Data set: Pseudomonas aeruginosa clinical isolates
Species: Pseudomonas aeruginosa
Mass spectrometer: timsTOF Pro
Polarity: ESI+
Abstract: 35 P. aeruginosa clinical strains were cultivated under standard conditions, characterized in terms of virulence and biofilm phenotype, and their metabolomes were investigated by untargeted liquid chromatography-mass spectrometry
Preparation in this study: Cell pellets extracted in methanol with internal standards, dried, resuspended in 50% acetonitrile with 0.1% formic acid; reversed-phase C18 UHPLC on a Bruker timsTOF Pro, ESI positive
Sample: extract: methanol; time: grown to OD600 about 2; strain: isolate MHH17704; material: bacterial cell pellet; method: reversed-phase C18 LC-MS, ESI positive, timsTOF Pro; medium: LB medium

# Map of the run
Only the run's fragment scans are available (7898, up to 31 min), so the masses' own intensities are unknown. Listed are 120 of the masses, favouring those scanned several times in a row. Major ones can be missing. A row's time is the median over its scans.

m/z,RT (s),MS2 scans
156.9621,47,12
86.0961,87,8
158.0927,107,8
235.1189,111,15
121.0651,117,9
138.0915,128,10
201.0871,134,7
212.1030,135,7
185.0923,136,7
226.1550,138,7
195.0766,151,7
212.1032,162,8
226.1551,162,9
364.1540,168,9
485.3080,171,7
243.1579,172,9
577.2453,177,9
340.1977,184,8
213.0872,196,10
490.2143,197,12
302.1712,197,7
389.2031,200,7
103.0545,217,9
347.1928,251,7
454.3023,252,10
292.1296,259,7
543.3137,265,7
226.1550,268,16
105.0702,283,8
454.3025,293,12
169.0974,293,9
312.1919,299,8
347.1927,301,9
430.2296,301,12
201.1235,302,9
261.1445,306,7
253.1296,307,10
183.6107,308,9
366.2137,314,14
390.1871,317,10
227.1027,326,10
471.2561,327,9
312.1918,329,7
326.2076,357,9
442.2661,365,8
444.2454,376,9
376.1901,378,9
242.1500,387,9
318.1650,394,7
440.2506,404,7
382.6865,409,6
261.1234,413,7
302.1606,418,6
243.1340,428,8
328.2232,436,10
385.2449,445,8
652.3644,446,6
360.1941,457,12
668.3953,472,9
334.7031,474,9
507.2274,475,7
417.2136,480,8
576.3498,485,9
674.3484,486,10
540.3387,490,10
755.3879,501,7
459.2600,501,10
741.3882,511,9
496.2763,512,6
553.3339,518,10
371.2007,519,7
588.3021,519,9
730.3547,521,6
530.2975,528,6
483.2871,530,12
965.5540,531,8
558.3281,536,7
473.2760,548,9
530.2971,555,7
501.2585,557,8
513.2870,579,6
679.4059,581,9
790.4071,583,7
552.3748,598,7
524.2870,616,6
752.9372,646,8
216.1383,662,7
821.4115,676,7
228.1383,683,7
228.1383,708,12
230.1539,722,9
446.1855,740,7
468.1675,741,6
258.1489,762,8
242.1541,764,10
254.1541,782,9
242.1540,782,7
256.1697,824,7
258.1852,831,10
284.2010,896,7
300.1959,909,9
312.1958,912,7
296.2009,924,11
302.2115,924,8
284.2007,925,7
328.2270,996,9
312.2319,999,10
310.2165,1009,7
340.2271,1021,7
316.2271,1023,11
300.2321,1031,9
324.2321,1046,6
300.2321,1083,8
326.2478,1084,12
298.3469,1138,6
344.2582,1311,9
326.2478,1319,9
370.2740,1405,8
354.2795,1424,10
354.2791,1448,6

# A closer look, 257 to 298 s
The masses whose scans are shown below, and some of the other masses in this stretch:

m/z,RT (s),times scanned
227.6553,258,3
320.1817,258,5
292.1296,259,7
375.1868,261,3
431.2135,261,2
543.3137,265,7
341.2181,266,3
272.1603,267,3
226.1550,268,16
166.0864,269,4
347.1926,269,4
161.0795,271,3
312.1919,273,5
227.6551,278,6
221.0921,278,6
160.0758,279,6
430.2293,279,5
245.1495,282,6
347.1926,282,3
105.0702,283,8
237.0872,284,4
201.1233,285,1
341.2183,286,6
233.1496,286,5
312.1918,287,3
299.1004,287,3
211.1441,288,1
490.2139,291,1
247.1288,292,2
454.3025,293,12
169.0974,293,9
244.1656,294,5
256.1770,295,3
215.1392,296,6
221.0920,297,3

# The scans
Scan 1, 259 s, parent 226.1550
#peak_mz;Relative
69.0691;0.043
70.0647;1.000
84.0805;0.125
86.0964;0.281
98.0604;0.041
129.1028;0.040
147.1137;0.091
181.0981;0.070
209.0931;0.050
Ion formula C11H20N3O2+; adduct and structure open. Class: Carboxylic acids and derivatives.
Peaks:
m/z 69.0691 C5H9+
m/z 70.0647 C4H8N+
m/z 84.0805 C5H10N+
m/z 86.0964 C5H12N+
m/z 98.0604 C5H8NO+
m/z 129.1028 C6H13N2O+ (loss of C5H7NO)
m/z 147.1137 C6H15N2O2+ (loss of C5H5N)
m/z 181.0981 C9H13N2O2+ (loss of C2H7N)

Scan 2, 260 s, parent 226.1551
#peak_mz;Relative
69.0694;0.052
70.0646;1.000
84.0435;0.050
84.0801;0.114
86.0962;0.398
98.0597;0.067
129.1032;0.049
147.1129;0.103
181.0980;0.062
Ion formula C11H20N3O2+; adduct and structure open. Class: Carboxylic acids and derivatives.
Peaks:
m/z 69.0694 C5H9+
m/z 70.0646 C4H8N+
m/z 84.0435 C4H6NO+
m/z 84.0801 C5H10N+
m/z 86.0962 C5H12N+
m/z 98.0597 C5H8NO+
m/z 129.1032 C6H13N2O+ (loss of C5H7NO)
m/z 147.1129 C6H15N2O2+ (loss of C5H5N)
m/z 181.0980 C9H13N2O2+ (loss of C2H7N)

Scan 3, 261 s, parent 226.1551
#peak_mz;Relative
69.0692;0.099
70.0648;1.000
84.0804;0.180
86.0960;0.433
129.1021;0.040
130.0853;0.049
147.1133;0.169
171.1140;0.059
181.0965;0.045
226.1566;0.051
Ion formula C11H20N3O2+; adduct and structure open. Class: Carboxylic acids and derivatives.
Peaks:
m/z 69.0692 C5H9+
m/z 70.0648 C4H8N+
m/z 84.0804 C5H10N+
m/z 86.0960 C5H12N+
m/z 129.1021 C6H13N2O+ (loss of C5H7NO)
m/z 147.1133 C6H15N2O2+ (loss of C5H5N)
m/z 171.1140 C8H15N2O2+ (loss of C3H5N)
m/z 181.0965 C9H13N2O2+ (loss of C2H7N)
m/z 226.1566 C11H20N3O2+ precursor

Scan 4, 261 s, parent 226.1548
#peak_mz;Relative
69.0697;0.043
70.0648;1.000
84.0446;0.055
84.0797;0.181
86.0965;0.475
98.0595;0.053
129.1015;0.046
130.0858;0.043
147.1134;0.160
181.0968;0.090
Ion formula C11H20N3O2+; adduct and structure open.
Peaks:
m/z 69.0697 C5H9+
m/z 70.0648 C4H8N+
m/z 84.0446 C4H6NO+
m/z 86.0965 C5H12N+
m/z 98.0595 C5H8NO+
m/z 129.1015 C6H13N2O+ (loss of C5H7NO)
m/z 130.0858 C6H12NO2+ (loss of C5H8N2)
m/z 147.1134 C6H15N2O2+ (loss of C5H5N)
m/z 181.0968 C9H13N2O2+ (loss of C2H7N)

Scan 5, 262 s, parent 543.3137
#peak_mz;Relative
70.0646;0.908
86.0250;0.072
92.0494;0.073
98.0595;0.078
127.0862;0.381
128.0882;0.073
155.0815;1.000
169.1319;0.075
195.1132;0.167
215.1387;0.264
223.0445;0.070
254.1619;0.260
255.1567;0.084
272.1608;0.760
Ion formula C24H43N6O8+; adduct and structure open.
Peaks:
m/z 70.0646 C4H8N+
m/z 92.0494 C6H6N+
m/z 98.0595 C5H8NO+
m/z 127.0862 C6H11N2O+
m/z 155.0815 C7H11N2O2+
m/z 195.1132 C10H15N2O2+
m/z 215.1387 C10H19N2O3+
m/z 223.0445 C7H11O8+
m/z 254.1619 C11H20N5O2+
m/z 255.1567 C10H19N6O2+
m/z 272.1608 C12H22N3O4+

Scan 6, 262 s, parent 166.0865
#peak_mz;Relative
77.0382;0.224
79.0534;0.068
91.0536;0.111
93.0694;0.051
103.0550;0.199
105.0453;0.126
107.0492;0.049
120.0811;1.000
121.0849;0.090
Level 2: Phenylalanine | C9H11NO2 | [M+H]+ | C(c1ccccc1)C(N)C(=O)O.
Peaks:
m/z 77.0382 C6H5+ phenyl
m/z 79.0534 C6H7+ (loss of C3H5NO2)
m/z 91.0536 C7H7+ benzyl/tropylium
m/z 93.0694 C7H9+ (loss of C2H3NO2)
m/z 103.0550 C8H7+ (loss of CH5NO2)
m/z 107.0492 C7H7O+ (loss of C2H5NO)
m/z 120.0811 C8H10N+ phenylalanine immonium

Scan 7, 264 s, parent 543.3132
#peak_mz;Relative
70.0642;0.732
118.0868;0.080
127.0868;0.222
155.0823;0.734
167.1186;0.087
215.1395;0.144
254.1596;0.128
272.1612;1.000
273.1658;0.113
Ion formula C24H43N6O8+; adduct and structure open. Class: Polypeptides.
Peaks:
m/z 70.0642 C4H8N+
m/z 118.0868 C5H12NO2+
m/z 127.0868 C6H11N2O+
m/z 155.0823 C7H11N2O2+
m/z 167.1186 C9H15N2O+
m/z 215.1395 C10H19N2O3+
m/z 254.1596 C10H24NO6+
m/z 272.1612 C12H22N3O4+

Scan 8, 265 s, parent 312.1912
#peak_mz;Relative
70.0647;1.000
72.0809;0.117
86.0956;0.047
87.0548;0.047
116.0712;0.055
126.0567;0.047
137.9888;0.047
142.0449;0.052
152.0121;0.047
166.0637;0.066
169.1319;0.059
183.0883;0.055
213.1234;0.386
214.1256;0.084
[M+H]+ of C15H25N3O4; probably Val-pro-pro, CC(C)C(N)C(=O)N1CCCC1C(=O)N1CCCC1C(=O)O or a near isomer. A better scan would help confirm this.
Peaks:
m/z 70.0647 C4H8N+
m/z 72.0809 C4H10N+
m/z 86.0956 C5H12N+
m/z 87.0548 C3H7N2O+
m/z 116.0712 C5H10NO2+
m/z 213.1234 C10H17N2O3+ (loss of C5H9NO)

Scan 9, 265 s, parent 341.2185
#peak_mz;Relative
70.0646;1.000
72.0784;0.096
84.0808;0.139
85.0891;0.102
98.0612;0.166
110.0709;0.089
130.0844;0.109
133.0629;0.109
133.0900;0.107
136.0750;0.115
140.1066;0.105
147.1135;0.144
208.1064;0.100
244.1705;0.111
Tentatively prolylprolyllysine, NCCCCC(NC(=O)C1CCCN1C(=O)C1CCCN1)C(=O)O or a related isomer (C16H28N4O4, [M+H]+).
Peaks:
m/z 70.0646 C4H8N+
m/z 84.0808 C5H10N+
m/z 110.0709 C5H8N3+
m/z 133.0629 C7H7N3+•
m/z 136.0750 C8H10NO+
m/z 140.1066 C8H14NO+
m/z 147.1135 C6H15N2O2+
Structure candidates for C16H28N4O4 [M+H]+, most likely first:
prolylprolyllysine, NCCCCC(NC(=O)C1CCCN1C(=O)C1CCCN1)C(=O)O, p=40%
Pro-Lys-Pro, NCCCCC(NC(=O)C1CCCN1)C(=O)N1CCCC1C(=O)O, p=8%
Lys-Pro-Pro, NCCCCC(N)C(=O)N1CCCC1C(=O)N1CCCC1C(=O)O, p=4%
something else, p=48%

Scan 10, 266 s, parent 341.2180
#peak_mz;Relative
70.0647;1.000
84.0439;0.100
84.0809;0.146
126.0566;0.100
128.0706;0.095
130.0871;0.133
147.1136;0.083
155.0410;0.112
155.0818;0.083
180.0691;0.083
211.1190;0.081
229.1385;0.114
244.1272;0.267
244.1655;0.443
Tentatively prolylprolyllysine, NCCCCC(NC(=O)C1CCCN1C(=O)C1CCCN1)C(=O)O or a related isomer (C16H28N4O4, [M+H]+).
Peaks:
m/z 70.0647 C4H8N+
m/z 84.0439 C4H6NO+
m/z 84.0809 C5H10N+
m/z 128.0706 C6H10NO2+
m/z 130.0871 C6H12NO2+
m/z 147.1136 C6H15N2O2+
m/z 155.0818 C7H11N2O2+
m/z 211.1190 C9H15N4O2+
m/z 244.1655 C11H22N3O3+ (loss of C5H7NO)
Structure candidates for C16H28N4O4 [M+H]+, most likely first:
prolylprolyllysine, NCCCCC(NC(=O)C1CCCN1C(=O)C1CCCN1)C(=O)O, p=31%
Pro-Lys-Pro, NCCCCC(NC(=O)C1CCCN1)C(=O)N1CCCC1C(=O)O, p=6%
Lys-Pro-Pro, NCCCCC(N)C(=O)N1CCCC1C(=O)N1CCCC1C(=O)O, p=3%
something else, p=60%

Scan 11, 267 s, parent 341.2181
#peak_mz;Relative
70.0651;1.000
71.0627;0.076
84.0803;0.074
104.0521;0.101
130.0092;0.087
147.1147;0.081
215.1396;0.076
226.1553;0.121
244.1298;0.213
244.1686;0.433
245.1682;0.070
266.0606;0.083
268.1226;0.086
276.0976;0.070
Tentatively prolylprolyllysine, NCCCCC(NC(=O)C1CCCN1C(=O)C1CCCN1)C(=O)O or a related isomer (C16H28N4O4, [M+H]+).
Peaks:
m/z 70.0651 C4H8N+
m/z 84.0803 C5H10N+
m/z 215.1396 C10H19N2O3+
m/z 226.1553 C11H20N3O2+
m/z 244.1298 C10H18N3O4+ (loss of C6H11N)
m/z 244.1686 C14H20N4+•
Structure candidates for C16H28N4O4 [M+H]+, most likely first:
prolylprolyllysine, NCCCCC(NC(=O)C1CCCN1C(=O)C1CCCN1)C(=O)O, p=31%
Pro-Lys-Pro, NCCCCC(NC(=O)C1CCCN1)C(=O)N1CCCC1C(=O)O, p=7%
something else, p=62%

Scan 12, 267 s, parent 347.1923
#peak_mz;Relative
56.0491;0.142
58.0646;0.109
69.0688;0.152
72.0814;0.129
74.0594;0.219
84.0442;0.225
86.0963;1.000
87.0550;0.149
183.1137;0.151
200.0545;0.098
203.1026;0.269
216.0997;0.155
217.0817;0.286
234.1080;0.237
Tentatively Ile-Asn-Thr, CCC(C)C(N)C(=O)NC(CC(N)=O)C(=O)NC(C(=O)O)C(C)O or a related isomer (C14H26N4O6, [M+H]+).
Peaks:
m/z 56.0491 C3H6N+
m/z 58.0646 C3H8N+
m/z 72.0814 C4H10N+
m/z 74.0594 C3H8NO+
m/z 84.0442 C4H6NO+
m/z 86.0963 C5H12N+
m/z 87.0550 C3H7N2O+
m/z 183.1137 C9H15N2O2+
m/z 203.1026 C8H15N2O4+
m/z 217.0817 C8H13N2O5+
m/z 234.1080 C8H16N3O5+
Structure candidates for C14H26N4O6 [M+H]+, most likely first:
Ile-Asn-Thr, CCC(C)C(N)C(=O)NC(CC(N)=O)C(=O)NC(C(=O)O)C(C)O, p=38%
something else, p=62%

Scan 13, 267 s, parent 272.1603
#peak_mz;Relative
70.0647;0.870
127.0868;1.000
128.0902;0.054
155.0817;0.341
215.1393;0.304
Ion formula C12H22N3O4+; adduct and structure open.
Peaks:
m/z 70.0647 C4H8N+
m/z 127.0868 C6H11N2O+
m/z 155.0817 C7H11N2O2+
m/z 215.1393 C10H19N2O3+ (loss of C2H3NO)

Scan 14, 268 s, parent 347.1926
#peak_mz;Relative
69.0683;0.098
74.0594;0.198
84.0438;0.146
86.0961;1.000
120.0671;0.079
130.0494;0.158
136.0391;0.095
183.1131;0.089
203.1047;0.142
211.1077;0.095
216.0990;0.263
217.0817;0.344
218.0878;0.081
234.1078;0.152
Tentatively Ile-Asn-Thr, CCC(C)C(N)C(=O)NC(CC(N)=O)C(=O)NC(C(=O)O)C(C)O or a related isomer (C14H26N4O6, [M+H]+).
Peaks:
m/z 74.0594 C3H8NO+
m/z 84.0438 C4H6NO+
m/z 86.0961 C5H12N+
m/z 130.0494 C5H8NO3+
m/z 136.0391 C7H6NO2+
m/z 183.1131 C9H15N2O2+
m/z 203.1047 C11H13N3O+•
m/z 211.1077 C10H15N2O3+
m/z 216.0990 C8H14N3O4+
m/z 217.0817 C8H13N2O5+
m/z 234.1078 C8H16N3O5+
Structure candidates for C14H26N4O6 [M+H]+, most likely first:
Ile-Asn-Thr, CCC(C)C(N)C(=O)NC(CC(N)=O)C(=O)NC(C(=O)O)C(C)O, p=42%
Leu-Asn-Thr, CC(C)CC(N)C(=O)NC(CC(N)=O)C(=O)NC(C(=O)O)C(C)O, p=7%
something else, p=51%

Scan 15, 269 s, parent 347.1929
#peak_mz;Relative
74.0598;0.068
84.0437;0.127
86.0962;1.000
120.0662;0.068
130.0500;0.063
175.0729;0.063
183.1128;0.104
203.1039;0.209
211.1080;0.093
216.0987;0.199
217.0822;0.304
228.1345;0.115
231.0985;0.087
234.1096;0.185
Tentatively Ile-Asn-Thr, CCC(C)C(N)C(=O)NC(CC(N)=O)C(=O)NC(C(=O)O)C(C)O or a related isomer (C14H26N4O6, [M+H]+). Class: Polypeptides.
Peaks:
m/z 74.0598 C3H8NO+
m/z 84.0437 C4H6NO+
m/z 86.0962 C5H12N+
m/z 120.0662 C4H10NO3+
m/z 130.0500 C5H8NO3+
m/z 183.1128 C9H15N2O2+
m/z 203.1039 C8H15N2O4+
m/z 211.1080 C10H15N2O3+
m/z 216.0987 C8H14N3O4+
m/z 217.0822 C8H13N2O5+
m/z 228.1345 C10H18N3O3+
m/z 231.0985 C9H15N2O5+
m/z 234.1096 C8H16N3O5+
Structure candidates for C14H26N4O6 [M+H]+, most likely first:
Ile-Asn-Thr, CCC(C)C(N)C(=O)NC(CC(N)=O)C(=O)NC(C(=O)O)C(C)O, p=38%
something else, p=62%

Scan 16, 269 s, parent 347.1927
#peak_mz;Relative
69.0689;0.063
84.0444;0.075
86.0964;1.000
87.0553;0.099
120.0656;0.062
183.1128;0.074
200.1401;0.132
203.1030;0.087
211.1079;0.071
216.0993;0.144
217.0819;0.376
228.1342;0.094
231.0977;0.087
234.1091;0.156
Tentatively Ile-Asn-Thr, CCC(C)C(N)C(=O)NC(CC(N)=O)C(=O)NC(C(=O)O)C(C)O or a related isomer (C14H26N4O6, [M+H]+). Class: Polypeptides.
Peaks:
m/z 84.0444 C4H6NO+
m/z 86.0964 C5H12N+
m/z 87.0553 C3H7N2O+
m/z 120.0656 C4H10NO3+
m/z 183.1128 C9H15N2O2+
m/z 200.1401 C9H18N3O2+
m/z 203.1030 C8H15N2O4+
m/z 211.1079 C10H15N2O3+
m/z 217.0819 C8H13N2O5+
m/z 228.1342 C10H18N3O3+
m/z 231.0977 C9H15N2O5+
m/z 234.1091 C8H16N3O5+
Structure candidates for C14H26N4O6 [M+H]+, most likely first:
Ile-Asn-Thr, CCC(C)C(N)C(=O)NC(CC(N)=O)C(=O)NC(C(=O)O)C(C)O, p=42%
Leu-Asn-Thr, CC(C)CC(N)C(=O)NC(CC(N)=O)C(=O)NC(C(=O)O)C(C)O, p=7%
something else, p=51%

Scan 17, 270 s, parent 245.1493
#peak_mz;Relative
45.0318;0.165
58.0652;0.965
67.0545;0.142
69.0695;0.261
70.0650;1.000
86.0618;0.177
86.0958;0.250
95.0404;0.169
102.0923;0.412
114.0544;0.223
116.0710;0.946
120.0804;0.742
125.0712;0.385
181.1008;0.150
C11H21N2O4+; most likely C11H20N2O4 as [M+H]+. No structure assigned.
Peaks:
m/z 58.0652 C3H8N+
m/z 67.0545 C5H7+
m/z 69.0695 C5H9+
m/z 70.0650 C4H8N+
m/z 86.0958 C5H12N+
m/z 102.0923 C5H12NO+
m/z 114.0544 C5H8NO2+
m/z 116.0710 C5H10NO2+
m/z 120.0804 C8H10N+
m/z 125.0712 C6H9N2O+

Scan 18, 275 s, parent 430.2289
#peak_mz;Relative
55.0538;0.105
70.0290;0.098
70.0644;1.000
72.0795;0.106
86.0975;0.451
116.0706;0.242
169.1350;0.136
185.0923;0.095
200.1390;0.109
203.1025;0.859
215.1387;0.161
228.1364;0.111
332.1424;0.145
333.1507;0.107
C18H32N5O7+; most likely C18H31N5O7 as [M+H]+. No structure assigned.
Peaks:
m/z 55.0538 C4H7+
m/z 70.0290 C3H4NO+
m/z 70.0644 C4H8N+
m/z 86.0975 C5H12N+
m/z 116.0706 C5H10NO2+
m/z 185.0923 C8H13N2O3+
m/z 200.1390 C9H18N3O2+
m/z 203.1025 C8H15N2O4+
m/z 215.1387 C10H19N2O3+

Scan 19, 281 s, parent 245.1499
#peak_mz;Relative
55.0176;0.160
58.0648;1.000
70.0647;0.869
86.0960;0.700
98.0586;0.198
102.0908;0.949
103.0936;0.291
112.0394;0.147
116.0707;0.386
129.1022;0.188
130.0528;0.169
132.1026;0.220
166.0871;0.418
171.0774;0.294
C11H21N2O4+; most likely C11H20N2O4 as [M+H]+. No structure assigned.
Peaks:
m/z 55.0176 C3H3O+
m/z 58.0648 C3H8N+
m/z 70.0647 C4H8N+
m/z 86.0960 C5H12N+
m/z 102.0908 C5H12NO+
m/z 112.0394 C5H6NO2+
m/z 116.0707 C5H10NO2+
m/z 129.1022 C6H13N2O+
m/z 130.0528 C8H6N2+•
m/z 132.1026 C6H14NO2+
m/z 166.0871 C9H12NO2+
m/z 171.0774 C7H11N2O3+ (loss of C4H10O)
Structure candidates for C11H20N2O4 [M+H]+, most likely first:
CC(O)C(C)C(N)C(=O)N1CCCC1C(=O)O (in silico), p=13%
something else, p=87%

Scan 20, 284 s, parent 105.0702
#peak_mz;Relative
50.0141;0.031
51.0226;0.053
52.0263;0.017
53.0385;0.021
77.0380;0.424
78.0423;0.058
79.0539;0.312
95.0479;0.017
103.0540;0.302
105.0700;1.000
Ion formula C8H9+; adduct and structure open.
Peaks:
m/z 51.0226 C4H3+ (loss of C4H6)
m/z 53.0385 C4H5+ (loss of C4H4)
m/z 77.0380 C6H5+ (loss of C2H4)
m/z 79.0539 C6H7+ (loss of C2H2)
m/z 105.0700 C8H9+ precursor

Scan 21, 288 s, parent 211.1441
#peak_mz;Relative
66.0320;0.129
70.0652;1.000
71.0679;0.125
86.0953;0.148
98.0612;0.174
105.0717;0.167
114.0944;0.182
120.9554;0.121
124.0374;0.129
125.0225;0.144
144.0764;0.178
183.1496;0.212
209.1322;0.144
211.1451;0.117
Tentatively Cyclo(proline-leucine), CC(C)CC1NC(=O)C2CCCN2C1=O or a related isomer (C11H18N2O2, [M+H]+).

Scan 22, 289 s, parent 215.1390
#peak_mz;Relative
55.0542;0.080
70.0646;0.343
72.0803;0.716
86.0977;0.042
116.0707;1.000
Valylproline, C10H18N2O3, [M+H]+, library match (level 2). SMILES N1(C(=O)C(N)C(C)C)CCCC1C(=O)O.
Peaks:
m/z 55.0542 C4H7+
m/z 70.0646 C4H8N+ pyrrolinium (proline/pyrrolidine immonium)
m/z 72.0803 C4H10N+ valine immonium
m/z 116.0707 C5H10NO2+ (loss of C5H9NO)

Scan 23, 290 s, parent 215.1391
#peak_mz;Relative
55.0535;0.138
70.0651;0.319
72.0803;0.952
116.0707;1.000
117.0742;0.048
Neutral formula C10H18N2O3 ([M+H]+); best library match Valylproline, SMILES C1CCN(C(=O)C(N)C(C)C)C1C(=O)O.
Peaks:
m/z 55.0535 C4H7+
m/z 70.0651 C4H8N+ pyrrolinium (proline/pyrrolidine immonium)
m/z 72.0803 C4H10N+ valine immonium
m/z 116.0707 C5H10NO2+ (loss of C5H9NO)

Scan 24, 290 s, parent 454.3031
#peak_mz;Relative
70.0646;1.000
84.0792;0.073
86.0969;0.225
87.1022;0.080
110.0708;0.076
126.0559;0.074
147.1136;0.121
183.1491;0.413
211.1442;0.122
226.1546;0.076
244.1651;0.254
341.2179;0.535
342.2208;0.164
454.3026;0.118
C22H40N5O5+; most likely C22H39N5O5 as [M+H]+. No structure assigned.
Peaks:
m/z 70.0646 C4H8N+
m/z 86.0969 C5H12N+
m/z 110.0708 C5H8N3+
m/z 126.0559 C6H8NO2+
m/z 147.1136 C6H15N2O2+
m/z 183.1491 C10H19N2O+
m/z 211.1442 C11H19N2O2+
m/z 226.1546 C11H20N3O2+
m/z 244.1651 C11H22N3O3+
m/z 341.2179 C16H29N4O4+
m/z 454.3026 C22H40N5O5+ precursor
Structure candidates for C22H39N5O5 [M+H]+, most likely first:
CCC(C)C(N)C(=O)N1CCCC1C(=O)N1CCCC1C(=O)NC(CCCCN)C(=O)O (in silico), p=20%
something else, p=80%

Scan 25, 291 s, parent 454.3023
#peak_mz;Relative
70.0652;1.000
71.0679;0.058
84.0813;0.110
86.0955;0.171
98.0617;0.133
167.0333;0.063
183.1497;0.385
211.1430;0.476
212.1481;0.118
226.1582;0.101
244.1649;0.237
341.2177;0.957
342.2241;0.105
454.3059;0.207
C22H40N5O5+; most likely C22H39N5O5 as [M+H]+. No structure assigned.
Peaks:
m/z 70.0652 C4H8N+
m/z 84.0813 C5H10N+
m/z 167.0333 C8H7O4+
m/z 183.1497 C10H19N2O+
m/z 211.1430 C9H17N5O+•
m/z 341.2177 C16H29N4O4+
m/z 454.3059 C22H40N5O5+ precursor
Structure candidates for C22H39N5O5 [M+H]+, most likely first:
CCC(C)C(N)C(=O)N1CCCC1C(=O)N1CCCC1C(=O)NC(CCCCN)C(=O)O (in silico), p=20%
something else, p=80%

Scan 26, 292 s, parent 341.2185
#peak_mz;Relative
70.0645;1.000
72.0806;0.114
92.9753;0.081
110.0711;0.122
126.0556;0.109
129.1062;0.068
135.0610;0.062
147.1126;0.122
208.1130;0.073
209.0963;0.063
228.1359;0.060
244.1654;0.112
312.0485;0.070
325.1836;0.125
Ion formula C16H29N4O4+; adduct and structure open.
Peaks:
m/z 70.0645 C4H8N+
m/z 72.0806 C4H10N+
m/z 110.0711 C5H8N3+
m/z 126.0556 C6H8NO2+
m/z 147.1126 C6H15N2O2+
m/z 208.1130 C15H14N+
m/z 244.1654 C11H22N3O3+ (loss of C5H7NO)

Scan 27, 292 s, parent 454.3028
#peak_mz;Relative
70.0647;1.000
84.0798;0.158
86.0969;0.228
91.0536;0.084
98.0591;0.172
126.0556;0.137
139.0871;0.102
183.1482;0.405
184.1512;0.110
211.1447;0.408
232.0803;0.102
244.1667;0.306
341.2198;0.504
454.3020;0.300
C22H40N5O5+; most likely C22H39N5O5 as [M+H]+. No structure assigned.
Peaks:
m/z 70.0647 C4H8N+
m/z 86.0969 C5H12N+
m/z 91.0536 C7H7+
m/z 126.0556 C6H8NO2+
m/z 139.0871 C7H11N2O+
m/z 211.1447 C11H19N2O2+
m/z 232.0803 C7H12N4O5+•
m/z 244.1667 C11H22N3O3+
m/z 341.2198 C16H29N4O4+
m/z 454.3020 C22H40N5O5+ precursor
Structure candidates for C22H39N5O5 [M+H]+, most likely first:
CCC(C)C(N)C(=O)N1CCCC1C(=O)N1CCCC1C(=O)NC(CCCCN)C(=O)O (in silico), p=20%
something else, p=80%

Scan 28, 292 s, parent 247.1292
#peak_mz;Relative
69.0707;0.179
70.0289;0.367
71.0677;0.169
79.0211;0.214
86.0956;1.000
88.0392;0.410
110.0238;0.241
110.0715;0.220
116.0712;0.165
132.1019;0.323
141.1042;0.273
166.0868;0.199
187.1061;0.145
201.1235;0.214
C10H19N2O5+; most likely C10H18N2O5 as [M+H]+. No structure assigned.

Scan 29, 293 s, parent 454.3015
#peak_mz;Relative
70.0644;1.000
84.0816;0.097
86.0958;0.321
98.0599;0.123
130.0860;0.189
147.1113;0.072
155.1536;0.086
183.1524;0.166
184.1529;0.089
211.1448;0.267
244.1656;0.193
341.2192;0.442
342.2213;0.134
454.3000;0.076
C22H40N5O5+; most likely C22H39N5O5 as [M+H]+. No structure assigned. Class: Polypeptides.
Peaks:
m/z 70.0644 C4H8N+
m/z 84.0816 C5H10N+
m/z 86.0958 C5H12N+
m/z 98.0599 C5H8NO+
m/z 130.0860 C6H12NO2+
m/z 155.1536 C9H19N2+
m/z 211.1448 C11H19N2O2+
m/z 244.1656 C11H22N3O3+
m/z 341.2192 C16H29N4O4+
m/z 454.3000 C22H40N5O5+ precursor
Structure candidates for C22H39N5O5 [M+H]+, most likely first:
CCC(C)C(N)C(=O)N1CCCC1C(=O)N1CCCC1C(=O)NC(CCCCN)C(=O)O (in silico), p=20%
something else, p=80%

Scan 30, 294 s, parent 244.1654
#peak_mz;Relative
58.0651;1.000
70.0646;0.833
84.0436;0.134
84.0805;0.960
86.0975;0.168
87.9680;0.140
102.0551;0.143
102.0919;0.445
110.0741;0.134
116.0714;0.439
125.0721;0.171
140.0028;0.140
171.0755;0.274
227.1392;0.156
Ion formula C11H22N3O3+; adduct and structure open.
Peaks:
m/z 58.0651 C3H8N+
m/z 70.0646 C4H8N+
m/z 84.0436 C4H6NO+
m/z 84.0805 C5H10N+
m/z 86.0975 C5H12N+
m/z 102.0551 C4H8NO2+
m/z 102.0919 C5H12NO+
m/z 116.0714 C5H10NO2+
m/z 125.0721 C6H9N2O+
m/z 227.1392 C11H19N2O3+ (loss of NH3)
Structure candidates for C11H21N3O3 [M+H]+, most likely first:
prolyllysine, NCCCCC(NC(=O)C1CCCN1)C(=O)O, p=7%
Lysylproline, NCCCCC(N)C(=O)N1CCCC1C(=O)O, p=6%
something else, p=87%

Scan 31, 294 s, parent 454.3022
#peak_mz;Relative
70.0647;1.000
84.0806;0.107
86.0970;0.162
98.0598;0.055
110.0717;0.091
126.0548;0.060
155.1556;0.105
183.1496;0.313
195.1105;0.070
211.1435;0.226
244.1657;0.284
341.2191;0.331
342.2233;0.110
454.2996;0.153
C22H40N5O5+; most likely C22H39N5O5 as [M+H]+. No structure assigned.
Peaks:
m/z 70.0647 C4H8N+
m/z 84.0806 C5H10N+
m/z 86.0970 C5H12N+
m/z 98.0598 C5H8NO+
m/z 110.0717 C5H8N3+
m/z 126.0548 C6H8NO2+
m/z 183.1496 C10H19N2O+
m/z 244.1657 C11H22N3O3+
m/z 341.2191 C16H29N4O4+
m/z 454.2996 C22H40N5O5+ precursor
Structure candidates for C22H39N5O5 [M+H]+, most likely first:
CCC(C)C(N)C(=O)N1CCCC1C(=O)N1CCCC1C(=O)NC(CCCCN)C(=O)O (in silico), p=20%
something else, p=80%

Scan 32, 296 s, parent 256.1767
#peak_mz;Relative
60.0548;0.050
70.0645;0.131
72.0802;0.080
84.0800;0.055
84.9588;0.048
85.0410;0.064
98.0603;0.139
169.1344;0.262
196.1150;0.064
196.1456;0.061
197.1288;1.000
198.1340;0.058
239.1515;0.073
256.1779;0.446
C11H22N5O2+; most likely C11H21N5O2 as [M+H]+. No structure assigned.
Peaks:
m/z 70.0645 C4H8N+
m/z 72.0802 C4H10N+
m/z 84.0800 C5H10N+
m/z 98.0603 C5H8NO+
m/z 169.1344 C9H17N2O+ (loss of C2H5N3O)
m/z 196.1456 C10H18N3O+ (loss of CH4N2O)
m/z 197.1288 C10H17N2O2+ (loss of CH5N3)
m/z 239.1515 C11H19N4O2+ (loss of NH3)
m/z 256.1779 C11H22N5O2+ precursor
Structure candidates for C11H21N5O2 [M+H]+, most likely first:
CC(C)C1NC(=O)C(CCCNC(=N)N)NC1=O (in silico), p=18%
something else, p=82%

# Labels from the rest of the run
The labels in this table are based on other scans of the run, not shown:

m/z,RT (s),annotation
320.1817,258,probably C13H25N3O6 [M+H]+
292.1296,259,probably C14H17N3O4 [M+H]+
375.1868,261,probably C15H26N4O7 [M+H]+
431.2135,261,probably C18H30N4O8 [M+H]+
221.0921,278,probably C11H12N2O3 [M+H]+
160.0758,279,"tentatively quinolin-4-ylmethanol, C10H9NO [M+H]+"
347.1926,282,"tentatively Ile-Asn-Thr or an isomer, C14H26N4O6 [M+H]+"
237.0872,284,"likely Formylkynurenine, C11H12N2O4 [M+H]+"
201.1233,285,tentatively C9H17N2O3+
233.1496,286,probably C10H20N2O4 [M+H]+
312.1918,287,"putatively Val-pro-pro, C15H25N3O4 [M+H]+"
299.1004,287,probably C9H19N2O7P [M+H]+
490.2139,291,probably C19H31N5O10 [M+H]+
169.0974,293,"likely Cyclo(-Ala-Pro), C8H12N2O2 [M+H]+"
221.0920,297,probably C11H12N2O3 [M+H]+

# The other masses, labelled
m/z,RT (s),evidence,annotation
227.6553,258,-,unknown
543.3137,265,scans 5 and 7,C24H43N6O8+
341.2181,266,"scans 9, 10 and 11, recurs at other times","tentatively prolylprolyllysine or an isomer, C16H28N4O4 [M+H]+ (perhaps background, or a peak's tail)"
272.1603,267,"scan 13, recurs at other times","C12H22N3O4+ (perhaps background, or a peak's tail)"
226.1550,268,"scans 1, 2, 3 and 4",C11H20N3O2+
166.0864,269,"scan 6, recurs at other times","putatively Phenylalanine, C9H11NO2 [M+H]+ (perhaps background, or a peak's tail)"
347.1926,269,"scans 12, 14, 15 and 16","tentatively Ile-Asn-Thr or an isomer, C14H26N4O6 [M+H]+"
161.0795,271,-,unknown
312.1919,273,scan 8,"likely Val-pro-pro or an isomer, C15H25N3O4 [M+H]+"
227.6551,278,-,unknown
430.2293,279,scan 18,probably C18H31N5O7 [M+H]+
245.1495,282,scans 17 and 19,probably C11H20N2O4 [M+H]+
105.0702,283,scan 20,C8H9+
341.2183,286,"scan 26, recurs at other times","C16H29N4O4+ (perhaps background, or a peak's tail)"
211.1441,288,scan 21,"tentatively Cyclo(proline-leucine) or an isomer, C11H18N2O2 [M+H]+"
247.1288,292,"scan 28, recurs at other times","probably C10H18N2O5 [M+H]+ (perhaps background, or a peak's tail)"
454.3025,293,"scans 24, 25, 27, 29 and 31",probably C22H39N5O5 [M+H]+
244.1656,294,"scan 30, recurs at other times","C11H22N3O3+ (perhaps background, or a peak's tail)"
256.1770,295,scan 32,probably C11H21N5O2 [M+H]+
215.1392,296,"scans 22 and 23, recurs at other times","putatively Valylproline, C10H18N2O3 [M+H]+ (perhaps background, or a peak's tail)"